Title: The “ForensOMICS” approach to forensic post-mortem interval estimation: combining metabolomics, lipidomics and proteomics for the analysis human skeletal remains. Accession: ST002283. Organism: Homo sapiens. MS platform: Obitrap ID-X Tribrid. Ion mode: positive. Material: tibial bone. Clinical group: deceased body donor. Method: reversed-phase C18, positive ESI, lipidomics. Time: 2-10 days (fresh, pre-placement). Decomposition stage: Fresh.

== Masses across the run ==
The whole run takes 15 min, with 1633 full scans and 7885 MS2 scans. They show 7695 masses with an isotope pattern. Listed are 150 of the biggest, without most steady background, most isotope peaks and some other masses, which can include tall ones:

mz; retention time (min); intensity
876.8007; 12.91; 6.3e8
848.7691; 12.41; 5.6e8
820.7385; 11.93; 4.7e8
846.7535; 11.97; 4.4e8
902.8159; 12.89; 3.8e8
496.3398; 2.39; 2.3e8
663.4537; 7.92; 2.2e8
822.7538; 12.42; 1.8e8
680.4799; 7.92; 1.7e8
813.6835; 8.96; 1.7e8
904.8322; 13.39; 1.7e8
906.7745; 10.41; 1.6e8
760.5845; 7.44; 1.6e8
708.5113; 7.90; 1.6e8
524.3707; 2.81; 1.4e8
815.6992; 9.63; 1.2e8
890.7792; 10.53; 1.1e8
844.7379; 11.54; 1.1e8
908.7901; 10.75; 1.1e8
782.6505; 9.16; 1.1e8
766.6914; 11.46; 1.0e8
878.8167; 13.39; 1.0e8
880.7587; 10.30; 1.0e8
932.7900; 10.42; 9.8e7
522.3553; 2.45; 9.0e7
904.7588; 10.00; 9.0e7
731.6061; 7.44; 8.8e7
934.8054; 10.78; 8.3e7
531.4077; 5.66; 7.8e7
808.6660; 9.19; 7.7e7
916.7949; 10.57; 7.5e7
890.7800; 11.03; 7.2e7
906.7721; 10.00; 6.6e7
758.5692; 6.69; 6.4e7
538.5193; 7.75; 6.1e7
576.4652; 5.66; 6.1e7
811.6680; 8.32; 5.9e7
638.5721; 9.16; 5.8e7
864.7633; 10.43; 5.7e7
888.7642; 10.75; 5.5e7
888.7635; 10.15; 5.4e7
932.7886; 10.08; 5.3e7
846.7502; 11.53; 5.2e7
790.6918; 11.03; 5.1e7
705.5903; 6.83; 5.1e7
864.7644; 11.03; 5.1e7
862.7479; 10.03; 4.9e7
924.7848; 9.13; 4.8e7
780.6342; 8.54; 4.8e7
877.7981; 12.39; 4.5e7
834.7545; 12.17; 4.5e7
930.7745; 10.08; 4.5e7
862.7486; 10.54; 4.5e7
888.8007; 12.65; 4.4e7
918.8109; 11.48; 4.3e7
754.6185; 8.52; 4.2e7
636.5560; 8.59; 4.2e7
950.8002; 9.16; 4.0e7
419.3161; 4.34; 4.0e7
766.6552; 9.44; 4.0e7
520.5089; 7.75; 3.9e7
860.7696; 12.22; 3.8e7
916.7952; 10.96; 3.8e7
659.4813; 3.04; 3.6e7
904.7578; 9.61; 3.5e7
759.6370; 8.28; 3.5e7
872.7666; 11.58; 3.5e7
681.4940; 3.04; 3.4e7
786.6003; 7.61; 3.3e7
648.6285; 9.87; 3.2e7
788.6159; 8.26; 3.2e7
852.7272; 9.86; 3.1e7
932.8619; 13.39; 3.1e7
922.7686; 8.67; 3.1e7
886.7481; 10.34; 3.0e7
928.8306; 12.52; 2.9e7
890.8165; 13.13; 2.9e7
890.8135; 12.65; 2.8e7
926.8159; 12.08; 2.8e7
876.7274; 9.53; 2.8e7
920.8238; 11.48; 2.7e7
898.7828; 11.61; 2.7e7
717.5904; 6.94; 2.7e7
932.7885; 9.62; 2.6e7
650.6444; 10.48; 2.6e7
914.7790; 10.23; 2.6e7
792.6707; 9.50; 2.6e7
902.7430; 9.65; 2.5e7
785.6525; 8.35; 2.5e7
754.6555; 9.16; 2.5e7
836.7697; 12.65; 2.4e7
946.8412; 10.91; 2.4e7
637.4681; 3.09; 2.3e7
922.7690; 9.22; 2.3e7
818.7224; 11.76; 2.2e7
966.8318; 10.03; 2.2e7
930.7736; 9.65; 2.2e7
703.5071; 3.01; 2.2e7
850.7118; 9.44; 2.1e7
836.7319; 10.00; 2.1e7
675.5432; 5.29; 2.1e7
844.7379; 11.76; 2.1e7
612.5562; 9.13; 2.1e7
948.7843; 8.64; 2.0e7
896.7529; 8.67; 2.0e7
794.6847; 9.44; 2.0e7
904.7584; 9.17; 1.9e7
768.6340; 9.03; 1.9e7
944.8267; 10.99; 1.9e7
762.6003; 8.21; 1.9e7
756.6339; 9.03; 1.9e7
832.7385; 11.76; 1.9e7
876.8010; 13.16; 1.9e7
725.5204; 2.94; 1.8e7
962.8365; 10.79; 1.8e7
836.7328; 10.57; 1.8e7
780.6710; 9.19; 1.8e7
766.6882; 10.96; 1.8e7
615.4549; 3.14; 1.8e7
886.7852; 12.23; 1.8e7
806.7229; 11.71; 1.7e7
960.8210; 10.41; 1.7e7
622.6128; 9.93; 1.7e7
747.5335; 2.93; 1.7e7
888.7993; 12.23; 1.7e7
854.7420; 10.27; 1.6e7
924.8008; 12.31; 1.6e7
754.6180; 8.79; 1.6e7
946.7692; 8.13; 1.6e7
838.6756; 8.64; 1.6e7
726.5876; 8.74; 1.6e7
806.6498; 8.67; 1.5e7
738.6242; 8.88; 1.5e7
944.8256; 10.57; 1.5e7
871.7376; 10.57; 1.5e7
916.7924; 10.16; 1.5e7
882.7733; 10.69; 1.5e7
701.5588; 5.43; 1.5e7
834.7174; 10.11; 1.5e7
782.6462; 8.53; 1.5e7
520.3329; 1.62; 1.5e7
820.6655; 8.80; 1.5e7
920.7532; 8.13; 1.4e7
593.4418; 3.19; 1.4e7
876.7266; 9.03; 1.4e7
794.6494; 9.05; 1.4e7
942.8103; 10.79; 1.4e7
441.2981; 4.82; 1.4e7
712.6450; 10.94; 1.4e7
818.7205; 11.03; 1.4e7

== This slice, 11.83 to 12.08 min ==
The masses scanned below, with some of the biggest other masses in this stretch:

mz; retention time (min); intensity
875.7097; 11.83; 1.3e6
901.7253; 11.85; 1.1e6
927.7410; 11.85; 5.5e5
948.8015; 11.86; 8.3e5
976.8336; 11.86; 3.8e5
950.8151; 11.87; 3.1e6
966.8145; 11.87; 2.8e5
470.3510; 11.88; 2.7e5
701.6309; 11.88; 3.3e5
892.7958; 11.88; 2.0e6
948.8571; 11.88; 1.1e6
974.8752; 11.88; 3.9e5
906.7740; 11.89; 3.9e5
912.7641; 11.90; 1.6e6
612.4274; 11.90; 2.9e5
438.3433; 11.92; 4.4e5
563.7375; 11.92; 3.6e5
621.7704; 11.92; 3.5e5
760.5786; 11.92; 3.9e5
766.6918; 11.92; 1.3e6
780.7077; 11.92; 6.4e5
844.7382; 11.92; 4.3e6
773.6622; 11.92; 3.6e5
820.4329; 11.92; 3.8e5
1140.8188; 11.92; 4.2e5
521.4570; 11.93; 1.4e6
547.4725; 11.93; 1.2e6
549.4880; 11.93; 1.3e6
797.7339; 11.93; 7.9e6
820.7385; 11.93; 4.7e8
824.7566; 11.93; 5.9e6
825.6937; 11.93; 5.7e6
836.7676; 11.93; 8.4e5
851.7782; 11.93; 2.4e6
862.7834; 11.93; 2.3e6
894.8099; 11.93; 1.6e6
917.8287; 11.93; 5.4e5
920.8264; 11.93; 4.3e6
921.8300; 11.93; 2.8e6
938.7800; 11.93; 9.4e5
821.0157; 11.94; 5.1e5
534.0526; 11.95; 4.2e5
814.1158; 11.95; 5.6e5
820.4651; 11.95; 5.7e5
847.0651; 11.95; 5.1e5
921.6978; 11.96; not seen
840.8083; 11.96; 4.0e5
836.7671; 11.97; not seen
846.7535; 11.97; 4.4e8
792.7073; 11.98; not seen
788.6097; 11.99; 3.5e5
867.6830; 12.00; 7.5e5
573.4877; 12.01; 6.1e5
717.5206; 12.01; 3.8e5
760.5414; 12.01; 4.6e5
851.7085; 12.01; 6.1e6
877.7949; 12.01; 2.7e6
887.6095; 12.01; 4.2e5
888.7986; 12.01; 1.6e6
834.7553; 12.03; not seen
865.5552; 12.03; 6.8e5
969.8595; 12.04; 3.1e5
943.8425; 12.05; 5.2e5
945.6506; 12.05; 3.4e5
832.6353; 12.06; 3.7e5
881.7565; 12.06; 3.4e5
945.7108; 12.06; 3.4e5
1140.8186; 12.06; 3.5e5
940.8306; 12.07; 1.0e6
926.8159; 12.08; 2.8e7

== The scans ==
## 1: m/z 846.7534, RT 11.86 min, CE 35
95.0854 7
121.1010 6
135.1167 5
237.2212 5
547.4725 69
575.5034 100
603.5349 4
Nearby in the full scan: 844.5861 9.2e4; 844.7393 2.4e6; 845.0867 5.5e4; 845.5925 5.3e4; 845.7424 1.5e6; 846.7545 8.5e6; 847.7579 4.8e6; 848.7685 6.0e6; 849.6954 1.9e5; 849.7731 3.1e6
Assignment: triacylglycerol; TG 50:3; C53H96O6; [M+NH4]+.
Annotated peaks: 95.0854 C7H11+; 121.1010 C9H13+; 135.1167 C10H15+; 237.2212 C16H29O+; 547.4725 C35H63O4+; 575.5034 C37H67O4+; 603.5349 C39H71O4+

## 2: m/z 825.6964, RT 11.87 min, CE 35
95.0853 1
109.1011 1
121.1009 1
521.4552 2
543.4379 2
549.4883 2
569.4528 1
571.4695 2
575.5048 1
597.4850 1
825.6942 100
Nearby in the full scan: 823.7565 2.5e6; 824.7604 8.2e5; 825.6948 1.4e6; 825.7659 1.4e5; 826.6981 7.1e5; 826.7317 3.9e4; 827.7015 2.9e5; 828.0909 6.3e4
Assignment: C51H94NaO6+; most likely C51H94O6 as [M+Na]+. No structure assigned. Estimated probability 0.97. Likely class: Glycerolipids.
Annotated peaks: 95.0853 C7H11+; 109.1011 C8H13+; 121.1009 C9H13+; 521.4552 C33H61O4+; 549.4883 C35H65O4+; 569.4528 C35H62NaO4+; 597.4850 C37H66NaO4+; 825.6942 C51H94NaO6+ precursor

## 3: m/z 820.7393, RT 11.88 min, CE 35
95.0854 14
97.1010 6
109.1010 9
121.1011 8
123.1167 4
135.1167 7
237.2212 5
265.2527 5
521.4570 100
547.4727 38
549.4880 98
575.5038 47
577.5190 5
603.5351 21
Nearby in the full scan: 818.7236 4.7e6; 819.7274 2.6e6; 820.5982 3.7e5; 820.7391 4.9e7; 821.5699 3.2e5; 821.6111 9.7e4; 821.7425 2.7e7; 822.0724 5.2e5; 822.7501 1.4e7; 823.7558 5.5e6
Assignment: Appears at about the same time as scan 2, and the two masses fit one molecule, C51H94O6, as [M+Na]+ there and [M+NH4]+ here. triacylglycerol; TG 48:2; C51H94O6; [M+NH4]+.
Annotated peaks: 95.0854 C7H11+; 97.1010 C7H13+; 109.1010 C8H13+; 121.1011 C9H13+; 123.1167 C9H15+; 135.1167 C10H15+; 237.2212 C16H29O+; 265.2527 C18H33O+; 521.4570 C33H61O4+; 547.4727 C35H63O4+; 549.4880 C35H65O4+; 575.5038 C37H67O4+; 577.5190 C37H69O4+; 603.5351 C39H71O4+

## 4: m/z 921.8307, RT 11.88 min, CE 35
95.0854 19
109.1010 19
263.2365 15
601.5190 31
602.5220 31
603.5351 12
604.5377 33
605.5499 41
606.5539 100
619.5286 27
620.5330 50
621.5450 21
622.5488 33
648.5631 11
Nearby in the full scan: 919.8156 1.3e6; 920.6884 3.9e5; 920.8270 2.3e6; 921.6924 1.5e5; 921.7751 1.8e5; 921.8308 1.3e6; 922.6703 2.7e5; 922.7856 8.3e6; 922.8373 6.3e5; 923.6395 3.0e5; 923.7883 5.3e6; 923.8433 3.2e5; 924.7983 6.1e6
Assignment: Composition C57H110NO7+; not identified further. The selected precursor is its M+1 isotope peak.

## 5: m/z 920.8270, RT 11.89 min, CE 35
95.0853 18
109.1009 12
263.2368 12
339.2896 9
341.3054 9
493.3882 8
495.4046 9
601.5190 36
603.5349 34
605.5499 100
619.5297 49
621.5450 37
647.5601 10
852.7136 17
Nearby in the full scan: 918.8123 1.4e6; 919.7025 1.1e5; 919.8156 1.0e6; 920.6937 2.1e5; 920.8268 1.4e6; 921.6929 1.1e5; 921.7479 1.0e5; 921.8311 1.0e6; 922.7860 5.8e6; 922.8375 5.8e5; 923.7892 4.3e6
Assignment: Composition C57H110NO7+; not identified further. Estimated probability 0.99. Likely class: Glycerolipids.
Annotated peaks: 95.0853 C7H11+; 109.1009 C8H13+; 263.2368 C18H31O+; 339.2896 C21H39O3+; 341.3054 C21H41O3+; 493.3882 C30H53O5+; 495.4046 C30H55O5+; 603.5349 C39H71O4+; 605.5499 C39H73O4+; 619.5297 C39H71O5+; 621.5450 C39H73O5+; 647.5601 C41H75O5+

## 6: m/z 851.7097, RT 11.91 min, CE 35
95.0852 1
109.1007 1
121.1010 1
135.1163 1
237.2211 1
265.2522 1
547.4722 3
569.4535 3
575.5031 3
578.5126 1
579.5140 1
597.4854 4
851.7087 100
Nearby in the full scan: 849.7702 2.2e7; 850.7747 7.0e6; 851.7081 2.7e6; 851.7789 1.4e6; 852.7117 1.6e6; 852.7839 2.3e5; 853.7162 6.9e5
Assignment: C53H96NaO6+; most likely C53H96O6 as [M+Na]+. No structure assigned. Estimated probability 0.93. Likely class: Glycerolipids.
Annotated peaks: 95.0852 C7H11+; 109.1007 C8H13+; 121.1010 C9H13+; 135.1163 C10H15+; 237.2211 C16H29O+; 265.2522 C18H33O+; 547.4722 C35H63O4+; 575.5031 C37H67O4+; 579.5140 C40H67O2+; 851.7087 C53H96NaO6+ precursor

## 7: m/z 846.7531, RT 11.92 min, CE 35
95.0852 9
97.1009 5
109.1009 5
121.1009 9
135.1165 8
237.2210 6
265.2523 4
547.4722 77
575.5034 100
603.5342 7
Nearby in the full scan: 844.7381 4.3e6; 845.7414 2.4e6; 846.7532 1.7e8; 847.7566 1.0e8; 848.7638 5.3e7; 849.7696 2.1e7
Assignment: Comes out with scan 6, and together they fit one molecule, C53H96O6, as [M+Na]+ there and [M+NH4]+ here. Level 3: TG 50:3 | C53H96O6 | [M+NH4]+.
Annotated peaks: 95.0852 C7H11+; 97.1009 C7H13+; 109.1009 C8H13+; 121.1009 C9H13+; 135.1165 C10H15+; 237.2210 C16H29O+; 265.2523 C18H33O+; 547.4722 C35H63O4+; 575.5034 C37H67O4+; 603.5342 C39H71O4+

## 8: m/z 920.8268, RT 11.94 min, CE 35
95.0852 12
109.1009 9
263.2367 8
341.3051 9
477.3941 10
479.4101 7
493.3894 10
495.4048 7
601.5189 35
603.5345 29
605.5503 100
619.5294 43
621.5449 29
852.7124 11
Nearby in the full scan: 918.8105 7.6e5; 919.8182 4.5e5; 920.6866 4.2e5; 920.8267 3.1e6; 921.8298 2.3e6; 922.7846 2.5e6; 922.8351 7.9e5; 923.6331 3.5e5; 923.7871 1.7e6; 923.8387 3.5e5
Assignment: Ion formula probably C57H110NO7+.
Annotated peaks: 95.0852 C7H11+; 109.1009 C8H13+; 263.2367 C18H31O+; 341.3051 C21H41O3+; 477.3941 C30H53O4+; 479.4101 C30H55O4+; 493.3894 C30H53O5+; 495.4048 C30H55O5+; 603.5345 C39H71O4+; 605.5503 C39H73O4+; 619.5294 C39H71O5+; 621.5449 C39H73O5+

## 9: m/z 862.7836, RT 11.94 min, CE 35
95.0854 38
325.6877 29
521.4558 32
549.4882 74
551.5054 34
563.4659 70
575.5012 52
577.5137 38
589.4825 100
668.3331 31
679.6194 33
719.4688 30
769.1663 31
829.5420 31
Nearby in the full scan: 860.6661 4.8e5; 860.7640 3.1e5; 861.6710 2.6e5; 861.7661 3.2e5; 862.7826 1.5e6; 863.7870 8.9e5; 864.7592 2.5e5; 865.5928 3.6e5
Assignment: [M+NH4]+ of TG 51:2, C54H100O6 (rule-based lipid annotation).
Annotated peaks: 95.0854 C7H11+; 521.4558 C33H61O4+; 549.4882 C35H65O4+; 563.4659 C35H63O5+; 575.5012 C37H67O4+; 679.6194 C43H83O5+ loss of C11H21NO

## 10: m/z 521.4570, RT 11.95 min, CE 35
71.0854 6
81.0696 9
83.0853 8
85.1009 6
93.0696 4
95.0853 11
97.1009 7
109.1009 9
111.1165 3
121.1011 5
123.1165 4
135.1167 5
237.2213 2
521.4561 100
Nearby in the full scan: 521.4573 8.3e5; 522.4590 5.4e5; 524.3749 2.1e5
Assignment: Comes out with scan 3, whose fragments include this mass, so it may be a piece broken off in the ion source. From this scan alone: C33H61O4+; most likely C33H62O5 as [M+H-H2O]+. No structure assigned. Estimated probability 0.94.
Annotated peaks: 71.0854 C5H11+; 81.0696 C6H9+; 83.0853 C6H11+; 85.1009 C6H13+; 93.0696 C7H9+; 95.0853 C7H11+; 97.1009 C7H13+; 109.1009 C8H13+; 111.1165 C8H15+; 121.1011 C9H13+; 123.1165 C9H15+; 135.1167 C10H15+; 237.2213 C16H29O+; 521.4561 C33H61O4+ precursor

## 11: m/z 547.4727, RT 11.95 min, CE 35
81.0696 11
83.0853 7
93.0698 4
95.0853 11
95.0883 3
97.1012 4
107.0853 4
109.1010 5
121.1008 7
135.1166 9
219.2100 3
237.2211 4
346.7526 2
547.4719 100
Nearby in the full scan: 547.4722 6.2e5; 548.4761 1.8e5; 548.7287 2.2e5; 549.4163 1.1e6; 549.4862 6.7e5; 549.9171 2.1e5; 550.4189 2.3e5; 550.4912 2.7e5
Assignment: Comes out with scan 3, which has this ion among its fragments, so it may be a piece formed before the scan. Going by this scan only: Ion formula probably C35H63O4+.
Annotated peaks: 81.0696 C6H9+; 83.0853 C6H11+; 93.0698 C7H9+; 95.0853 C7H11+; 97.1012 C7H13+; 107.0853 C8H11+; 109.1010 C8H13+; 121.1008 C9H13+; 135.1166 C10H15+; 219.2100 C16H27+; 237.2211 C16H29O+; 547.4719 C35H63O4+ precursor

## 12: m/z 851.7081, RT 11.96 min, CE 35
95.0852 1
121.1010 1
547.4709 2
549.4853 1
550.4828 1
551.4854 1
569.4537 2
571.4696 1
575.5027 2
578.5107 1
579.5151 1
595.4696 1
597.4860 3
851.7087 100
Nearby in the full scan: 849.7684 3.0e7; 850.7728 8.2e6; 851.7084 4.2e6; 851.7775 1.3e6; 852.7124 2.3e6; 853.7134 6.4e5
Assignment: C53H96NaO6+; most likely C53H96O6 as [M+Na]+. No structure assigned. Estimated probability 0.92. Likely class: Glycerolipids.
Annotated peaks: 95.0852 C7H11+; 121.1010 C9H13+; 547.4709 C35H63O4+; 575.5027 C37H67O4+; 595.4696 C37H64NaO4+; 851.7087 C53H96NaO6+ precursor

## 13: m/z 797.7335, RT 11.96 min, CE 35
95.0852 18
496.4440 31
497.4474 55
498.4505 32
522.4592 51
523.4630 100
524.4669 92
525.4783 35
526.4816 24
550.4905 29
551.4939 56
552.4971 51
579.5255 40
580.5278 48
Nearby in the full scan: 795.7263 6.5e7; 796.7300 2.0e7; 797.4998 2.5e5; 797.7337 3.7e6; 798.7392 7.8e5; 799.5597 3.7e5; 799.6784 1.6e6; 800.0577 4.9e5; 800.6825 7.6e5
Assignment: Ion formula probably C48H97N2O6+. This ion alone may not settle the call.

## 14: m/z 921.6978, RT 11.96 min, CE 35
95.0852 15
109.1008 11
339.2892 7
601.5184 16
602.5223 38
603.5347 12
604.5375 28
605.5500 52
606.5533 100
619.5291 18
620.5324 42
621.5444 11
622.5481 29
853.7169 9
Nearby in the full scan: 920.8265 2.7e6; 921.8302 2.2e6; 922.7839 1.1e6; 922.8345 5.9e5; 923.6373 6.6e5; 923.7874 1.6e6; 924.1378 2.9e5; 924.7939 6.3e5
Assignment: By mass alone: 109.1008 C8H13+, 95.0852 C7H11+. No formula scored well. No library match.

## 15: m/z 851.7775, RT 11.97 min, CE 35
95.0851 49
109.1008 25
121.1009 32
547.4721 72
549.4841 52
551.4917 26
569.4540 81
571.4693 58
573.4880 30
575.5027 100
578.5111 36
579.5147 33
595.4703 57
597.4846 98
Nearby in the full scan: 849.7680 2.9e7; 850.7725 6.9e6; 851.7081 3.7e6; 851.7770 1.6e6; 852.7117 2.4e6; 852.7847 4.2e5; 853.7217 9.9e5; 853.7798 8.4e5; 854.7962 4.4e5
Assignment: Ion formula probably C52H103N2O6+. This ion alone may not settle the call. The spectrum may be mixed.

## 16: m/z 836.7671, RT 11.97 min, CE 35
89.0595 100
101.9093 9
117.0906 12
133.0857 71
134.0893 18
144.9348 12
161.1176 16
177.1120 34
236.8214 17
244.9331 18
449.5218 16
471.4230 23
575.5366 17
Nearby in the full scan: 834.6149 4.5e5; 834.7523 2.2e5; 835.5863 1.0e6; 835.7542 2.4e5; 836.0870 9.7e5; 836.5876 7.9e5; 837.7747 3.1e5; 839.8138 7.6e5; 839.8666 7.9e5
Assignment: Ion formula probably C52H102NO6+.
Annotated peaks: 117.0906 C6H13O2+; 161.1176 C8H17O3+; 575.5366 C38H71O3+

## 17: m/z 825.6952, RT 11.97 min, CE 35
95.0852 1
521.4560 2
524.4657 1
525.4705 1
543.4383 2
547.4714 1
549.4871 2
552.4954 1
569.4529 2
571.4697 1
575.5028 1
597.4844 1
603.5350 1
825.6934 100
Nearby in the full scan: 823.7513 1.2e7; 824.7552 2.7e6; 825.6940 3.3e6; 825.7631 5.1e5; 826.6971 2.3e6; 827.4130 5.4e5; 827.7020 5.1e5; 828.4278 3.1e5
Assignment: Comes out with scan 3, and the two masses fit one molecule, C51H94O6, as [M+NH4]+ there and [M+Na]+ here. The ion is then C51H94NaO6+.
Annotated peaks: 95.0852 C7H11+; 521.4560 C33H61O4+; 547.4714 C35H63O4+; 549.4871 C35H65O4+; 569.4529 C35H62NaO4+; 575.5028 C37H67O4+; 597.4844 C37H66NaO4+; 603.5350 C39H71O4+; 825.6934 C51H94NaO6+ precursor

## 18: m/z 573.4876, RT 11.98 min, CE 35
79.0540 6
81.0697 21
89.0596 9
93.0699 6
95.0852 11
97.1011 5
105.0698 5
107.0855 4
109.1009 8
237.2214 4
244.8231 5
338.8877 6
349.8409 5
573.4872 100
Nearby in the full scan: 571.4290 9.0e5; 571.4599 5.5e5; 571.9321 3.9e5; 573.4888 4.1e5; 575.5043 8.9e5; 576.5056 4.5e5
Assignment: Ion formula probably C37H65O4+. Estimated probability 0.70.
Annotated peaks: 79.0540 C6H7+; 81.0697 C6H9+; 93.0699 C7H9+; 95.0852 C7H11+; 97.1011 C7H13+; 105.0698 C8H9+; 107.0855 C8H11+; 109.1009 C8H13+; 237.2214 C16H29O+; 573.4872 C37H65O4+ precursor

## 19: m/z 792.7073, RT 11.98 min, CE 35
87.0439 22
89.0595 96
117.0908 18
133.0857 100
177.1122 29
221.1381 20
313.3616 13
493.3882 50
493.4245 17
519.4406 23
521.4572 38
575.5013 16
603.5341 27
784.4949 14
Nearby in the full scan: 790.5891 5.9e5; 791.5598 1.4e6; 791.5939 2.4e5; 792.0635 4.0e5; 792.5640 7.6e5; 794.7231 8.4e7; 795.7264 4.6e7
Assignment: triacylglycerol; TG 46:2; C49H90O6; [M+NH4]+.
Annotated peaks: 87.0439 C4H7O2+; 117.0908 C6H13O2+; 493.3882 C30H53O5+; 493.4245 C31H57O4+; 519.4406 C33H59O4+; 521.4572 C33H61O4+; 575.5013 C37H67O4+; 603.5341 C39H71O4+ loss of C10H23NO2

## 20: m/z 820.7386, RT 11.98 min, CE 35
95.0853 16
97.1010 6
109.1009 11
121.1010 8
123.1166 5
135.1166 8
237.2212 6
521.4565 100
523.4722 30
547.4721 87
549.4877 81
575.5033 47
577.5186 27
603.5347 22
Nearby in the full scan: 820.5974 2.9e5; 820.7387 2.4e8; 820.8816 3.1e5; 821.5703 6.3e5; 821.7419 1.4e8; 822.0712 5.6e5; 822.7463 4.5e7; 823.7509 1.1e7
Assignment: Comes out with scan 2, and together they fit one molecule, C51H94O6, as [M+Na]+ there and [M+NH4]+ here. triacylglycerol; TG 48:2; C51H94O6; [M+NH4]+.
Annotated peaks: 95.0853 C7H11+; 97.1010 C7H13+; 109.1009 C8H13+; 121.1010 C9H13+; 123.1166 C9H15+; 135.1166 C10H15+; 237.2212 C16H29O+; 521.4565 C33H61O4+; 523.4722 C33H63O4+; 547.4721 C35H63O4+; 549.4877 C35H65O4+; 575.5033 C37H67O4+; 577.5186 C37H69O4+; 603.5347 C39H71O4+

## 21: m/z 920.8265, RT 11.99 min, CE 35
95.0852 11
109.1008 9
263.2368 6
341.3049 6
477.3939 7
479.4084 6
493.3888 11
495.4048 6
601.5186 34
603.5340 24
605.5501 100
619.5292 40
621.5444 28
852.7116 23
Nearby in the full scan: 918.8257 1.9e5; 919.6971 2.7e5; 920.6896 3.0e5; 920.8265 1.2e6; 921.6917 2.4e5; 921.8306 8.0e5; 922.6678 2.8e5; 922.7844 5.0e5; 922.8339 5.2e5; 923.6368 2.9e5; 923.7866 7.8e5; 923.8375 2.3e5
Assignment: Composition C57H110NO7+; not identified further. Estimated probability 0.99. Likely class: Glycerolipids.
Annotated peaks: 95.0852 C7H11+; 109.1008 C8H13+; 263.2368 C18H31O+; 341.3049 C21H41O3+; 477.3939 C30H53O4+; 479.4084 C30H55O4+; 493.3888 C30H53O5+; 495.4048 C30H55O5+; 603.5340 C39H71O4+; 605.5501 C39H73O4+; 619.5292 C39H71O5+; 621.5444 C39H73O5+

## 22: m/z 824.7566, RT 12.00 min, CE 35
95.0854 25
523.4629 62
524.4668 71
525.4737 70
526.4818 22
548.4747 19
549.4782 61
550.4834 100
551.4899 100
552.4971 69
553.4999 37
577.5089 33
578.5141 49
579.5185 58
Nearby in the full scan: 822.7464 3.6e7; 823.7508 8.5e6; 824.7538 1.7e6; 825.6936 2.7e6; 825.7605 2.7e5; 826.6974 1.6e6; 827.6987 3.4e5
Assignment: By mass alone: 95.0854 C7H11+. No formula scored well. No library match.

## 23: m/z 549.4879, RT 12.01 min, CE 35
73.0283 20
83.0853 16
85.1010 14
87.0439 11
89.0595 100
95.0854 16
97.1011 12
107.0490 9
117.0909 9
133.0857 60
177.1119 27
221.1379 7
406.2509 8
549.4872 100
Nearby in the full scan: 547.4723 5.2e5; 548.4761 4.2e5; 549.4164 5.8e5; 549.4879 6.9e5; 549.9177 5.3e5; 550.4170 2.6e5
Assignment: Elutes with scan 3, whose fragments include this mass, so it may be a piece broken off in the ion source. From this scan alone: Ion formula probably C35H65O4+. The call may need more than this one scan. Estimated probability 0.74. The spectrum may be mixed.
Annotated peaks: 73.0283 C3H5O2+; 83.0853 C6H11+; 85.1010 C6H13+; 87.0439 C4H7O2+; 95.0854 C7H11+; 97.1011 C7H13+; 107.0490 C7H7O+; 117.0909 C6H13O2+; 549.4872 C35H65O4+ precursor

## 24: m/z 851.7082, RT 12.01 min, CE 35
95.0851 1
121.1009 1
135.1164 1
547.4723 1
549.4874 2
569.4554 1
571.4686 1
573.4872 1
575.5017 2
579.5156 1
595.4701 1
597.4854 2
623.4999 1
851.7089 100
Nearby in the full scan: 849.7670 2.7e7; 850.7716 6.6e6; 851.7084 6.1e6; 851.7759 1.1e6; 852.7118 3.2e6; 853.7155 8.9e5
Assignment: C53H96NaO6+; most likely C53H96O6 as [M+Na]+. No structure assigned. Estimated probability 0.93. Likely class: Glycerolipids.
Annotated peaks: 95.0851 C7H11+; 121.1009 C9H13+; 135.1164 C10H15+; 547.4723 C35H63O4+; 549.4874 C35H65O4+; 569.4554 C37H61O4+; 573.4872 C37H65O4+; 595.4701 C37H64NaO4+; 623.4999 C39H68NaO4+; 851.7089 C53H96NaO6+ precursor

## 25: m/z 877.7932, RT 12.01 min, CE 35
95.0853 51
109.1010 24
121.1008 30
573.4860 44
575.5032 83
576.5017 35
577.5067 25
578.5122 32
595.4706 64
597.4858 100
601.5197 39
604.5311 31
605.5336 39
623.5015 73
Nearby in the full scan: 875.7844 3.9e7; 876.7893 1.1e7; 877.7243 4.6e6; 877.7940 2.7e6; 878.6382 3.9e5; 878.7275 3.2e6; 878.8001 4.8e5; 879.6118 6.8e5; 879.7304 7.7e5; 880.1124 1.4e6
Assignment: Composition C54H105N2O6+; not identified further. This ion alone may not settle the call. The spectrum may be mixed.

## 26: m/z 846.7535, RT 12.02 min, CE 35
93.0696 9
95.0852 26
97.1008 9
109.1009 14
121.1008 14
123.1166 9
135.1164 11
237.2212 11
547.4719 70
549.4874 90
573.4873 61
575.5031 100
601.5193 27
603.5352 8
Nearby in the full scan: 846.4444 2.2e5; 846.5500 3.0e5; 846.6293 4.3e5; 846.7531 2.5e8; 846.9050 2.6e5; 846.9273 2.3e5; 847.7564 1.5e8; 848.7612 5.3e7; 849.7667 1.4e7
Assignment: Comes out with scan 6, and the two masses fit one molecule, C53H96O6, as [M+Na]+ there and [M+NH4]+ here. triacylglycerol; TG 50:3; C53H96O6; [M+NH4]+.
Annotated peaks: 93.0696 C7H9+; 95.0852 C7H11+; 97.1008 C7H13+; 109.1009 C8H13+; 121.1008 C9H13+; 123.1166 C9H15+; 135.1164 C10H15+; 237.2212 C16H29O+; 547.4719 C35H63O4+; 549.4874 C35H65O4+; 573.4873 C37H65O4+; 575.5031 C37H67O4+; 601.5193 C39H69O4+; 603.5352 C39H71O4+

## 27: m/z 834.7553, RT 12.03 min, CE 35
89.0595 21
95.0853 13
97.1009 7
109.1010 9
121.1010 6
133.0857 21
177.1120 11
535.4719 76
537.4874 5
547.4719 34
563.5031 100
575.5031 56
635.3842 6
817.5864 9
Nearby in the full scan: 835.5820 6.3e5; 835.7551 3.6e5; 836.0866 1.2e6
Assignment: Lipid: TG 49:2 (C52H96O6, [M+NH4]+).
Annotated peaks: 95.0853 C7H11+; 97.1009 C7H13+; 109.1010 C8H13+; 121.1010 C9H13+; 535.4719 C34H63O4+; 537.4874 C34H65O4+; 547.4719 C35H63O4+; 563.5031 C36H67O4+; 575.5031 C37H67O4+

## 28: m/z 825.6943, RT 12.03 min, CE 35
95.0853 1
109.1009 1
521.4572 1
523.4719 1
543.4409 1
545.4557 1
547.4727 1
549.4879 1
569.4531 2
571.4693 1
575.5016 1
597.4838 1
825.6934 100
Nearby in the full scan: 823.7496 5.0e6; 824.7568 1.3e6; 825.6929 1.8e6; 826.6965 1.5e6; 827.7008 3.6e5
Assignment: Comes out with scan 3, and the two masses fit one molecule, C51H94O6, as [M+NH4]+ there and [M+Na]+ here. So this ion is probably C51H94NaO6+.
Annotated peaks: 95.0853 C7H11+; 109.1009 C8H13+; 521.4572 C33H61O4+; 523.4719 C33H63O4+; 543.4409 C35H59O4+; 545.4557 C35H61O4+; 547.4727 C35H63O4+; 549.4879 C35H65O4+; 569.4531 C35H62NaO4+; 597.4838 C37H66NaO4+; 825.6934 C51H94NaO6+ precursor

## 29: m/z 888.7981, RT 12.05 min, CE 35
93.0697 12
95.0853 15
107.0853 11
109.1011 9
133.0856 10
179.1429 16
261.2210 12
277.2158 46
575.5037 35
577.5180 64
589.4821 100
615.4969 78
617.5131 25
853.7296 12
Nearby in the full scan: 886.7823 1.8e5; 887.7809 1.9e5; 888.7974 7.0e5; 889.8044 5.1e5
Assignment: Lipid: TG 53:3 (C56H102O6, [M+NH4]+).
Annotated peaks: 93.0697 C7H9+; 95.0853 C7H11+; 107.0853 C8H11+; 109.1011 C8H13+; 179.1429 C12H19O+; 261.2210 C18H29O+; 277.2158 C18H29O2+; 575.5037 C37H67O4+; 577.5180 C37H69O4+; 589.4821 C37H65O5+; 617.5131 C39H69O5+

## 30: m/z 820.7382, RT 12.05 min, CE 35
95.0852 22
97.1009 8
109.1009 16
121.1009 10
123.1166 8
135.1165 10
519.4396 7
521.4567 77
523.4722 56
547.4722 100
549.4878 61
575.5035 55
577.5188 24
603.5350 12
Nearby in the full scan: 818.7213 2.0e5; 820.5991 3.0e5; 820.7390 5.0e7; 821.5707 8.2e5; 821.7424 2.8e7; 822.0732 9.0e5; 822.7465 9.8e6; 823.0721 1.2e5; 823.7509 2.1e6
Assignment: Elutes with scan 2, and the two masses fit one molecule, C51H94O6, as [M+Na]+ there and [M+NH4]+ here. [M+NH4]+ of TG 48:2, C51H94O6 (rule-based lipid annotation).
Annotated peaks: 95.0852 C7H11+; 97.1009 C7H13+; 109.1009 C8H13+; 121.1009 C9H13+; 123.1166 C9H15+; 135.1165 C10H15+; 519.4396 C33H59O4+; 521.4567 C33H61O4+; 523.4722 C33H63O4+; 547.4722 C35H63O4+; 549.4878 C35H65O4+; 575.5035 C37H67O4+; 577.5188 C37H69O4+; 603.5350 C39H71O4+

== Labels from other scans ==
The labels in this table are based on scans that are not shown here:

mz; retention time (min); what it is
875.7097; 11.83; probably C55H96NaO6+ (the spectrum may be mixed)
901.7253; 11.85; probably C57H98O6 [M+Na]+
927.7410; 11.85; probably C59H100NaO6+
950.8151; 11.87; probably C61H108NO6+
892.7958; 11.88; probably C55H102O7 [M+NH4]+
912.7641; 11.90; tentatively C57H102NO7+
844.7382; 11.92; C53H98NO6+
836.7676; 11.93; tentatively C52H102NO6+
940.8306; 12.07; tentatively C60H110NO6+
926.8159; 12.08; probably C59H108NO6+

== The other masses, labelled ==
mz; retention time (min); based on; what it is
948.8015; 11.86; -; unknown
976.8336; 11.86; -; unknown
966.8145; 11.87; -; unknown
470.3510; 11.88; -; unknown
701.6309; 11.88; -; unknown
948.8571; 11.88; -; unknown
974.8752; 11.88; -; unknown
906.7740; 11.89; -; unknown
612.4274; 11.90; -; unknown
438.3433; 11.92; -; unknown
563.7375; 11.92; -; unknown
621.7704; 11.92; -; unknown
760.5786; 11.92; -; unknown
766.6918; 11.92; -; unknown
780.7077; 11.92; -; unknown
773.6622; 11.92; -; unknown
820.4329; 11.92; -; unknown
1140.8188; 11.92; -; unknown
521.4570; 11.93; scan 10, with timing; C33H61O4+, probably an in-source fragment of the molecule that gives 820.7385 (TG 48:2)
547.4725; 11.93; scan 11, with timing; C35H63O4+, probably an in-source fragment of the molecule that gives 820.7385 (TG 48:2)
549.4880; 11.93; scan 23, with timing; C35H65O4+, probably an in-source fragment of the molecule that gives 820.7385 (TG 48:2)
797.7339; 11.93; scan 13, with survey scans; probably an isotope peak of 794.7230, and not the ion that its scan alone suggests
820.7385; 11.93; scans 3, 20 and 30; TG 48:2, C51H94O6 [M+NH4]+
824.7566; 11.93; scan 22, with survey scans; probably an isotope peak of 820.7385
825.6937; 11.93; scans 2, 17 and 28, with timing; probably [M+Na]+ of the molecule that gives 820.7385 (TG 48:2)
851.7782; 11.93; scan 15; tentatively C52H103N2O6+ (the spectrum may be mixed)
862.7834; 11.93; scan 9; TG 51:2, C54H100O6 [M+NH4]+
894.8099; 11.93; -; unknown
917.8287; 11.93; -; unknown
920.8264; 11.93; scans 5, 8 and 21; C57H110NO7+
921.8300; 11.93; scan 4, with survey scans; probably an isotope peak of 920.8264
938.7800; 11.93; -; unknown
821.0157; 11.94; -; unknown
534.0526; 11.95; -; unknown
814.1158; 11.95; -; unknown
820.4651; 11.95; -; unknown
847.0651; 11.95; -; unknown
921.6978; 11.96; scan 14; unknown
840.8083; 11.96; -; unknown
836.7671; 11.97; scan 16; tentatively C52H102NO6+ (not in the survey scan, so doubtful)
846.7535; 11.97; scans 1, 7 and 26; TG 50:3, C53H96O6 [M+NH4]+
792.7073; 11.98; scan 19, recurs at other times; TG 46:2, C49H90O6 [M+NH4]+ (not in the survey scan, so doubtful) (perhaps background, or a peak's tail)
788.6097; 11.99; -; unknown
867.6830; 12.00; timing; probably [M+K]+ of the molecule that gives 846.7535 (TG 50:3)
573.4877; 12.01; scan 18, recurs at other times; tentatively C37H65O4+ (perhaps background, or a peak's tail)
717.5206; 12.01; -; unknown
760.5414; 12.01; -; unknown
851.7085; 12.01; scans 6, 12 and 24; probably C53H96O6 [M+Na]+
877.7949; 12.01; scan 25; probably C54H105N2O6+ (the spectrum may be mixed)
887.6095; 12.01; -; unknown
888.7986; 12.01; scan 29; TG 53:3, C56H102O6 [M+NH4]+
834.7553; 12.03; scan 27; TG 49:2, C52H96O6 [M+NH4]+ (not in the survey scan, so doubtful)
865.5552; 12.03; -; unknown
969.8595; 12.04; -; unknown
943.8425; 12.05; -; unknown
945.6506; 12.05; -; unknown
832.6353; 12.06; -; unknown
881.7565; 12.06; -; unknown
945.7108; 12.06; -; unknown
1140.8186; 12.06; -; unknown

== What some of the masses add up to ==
- At 11.93 min, 5 masses probably come from one molecule, TG 48:2 (C51H94O6): 820.7385 [M+NH4]+, 825.6937 [M+Na]+, 521.4570 fragment, 547.4725 fragment and 549.4880 fragment.
- At 11.97 min, 2 masses probably come from one molecule, TG 50:3 (C53H96O6): 846.7535 [M+NH4]+ and 867.6830 [M+K]+.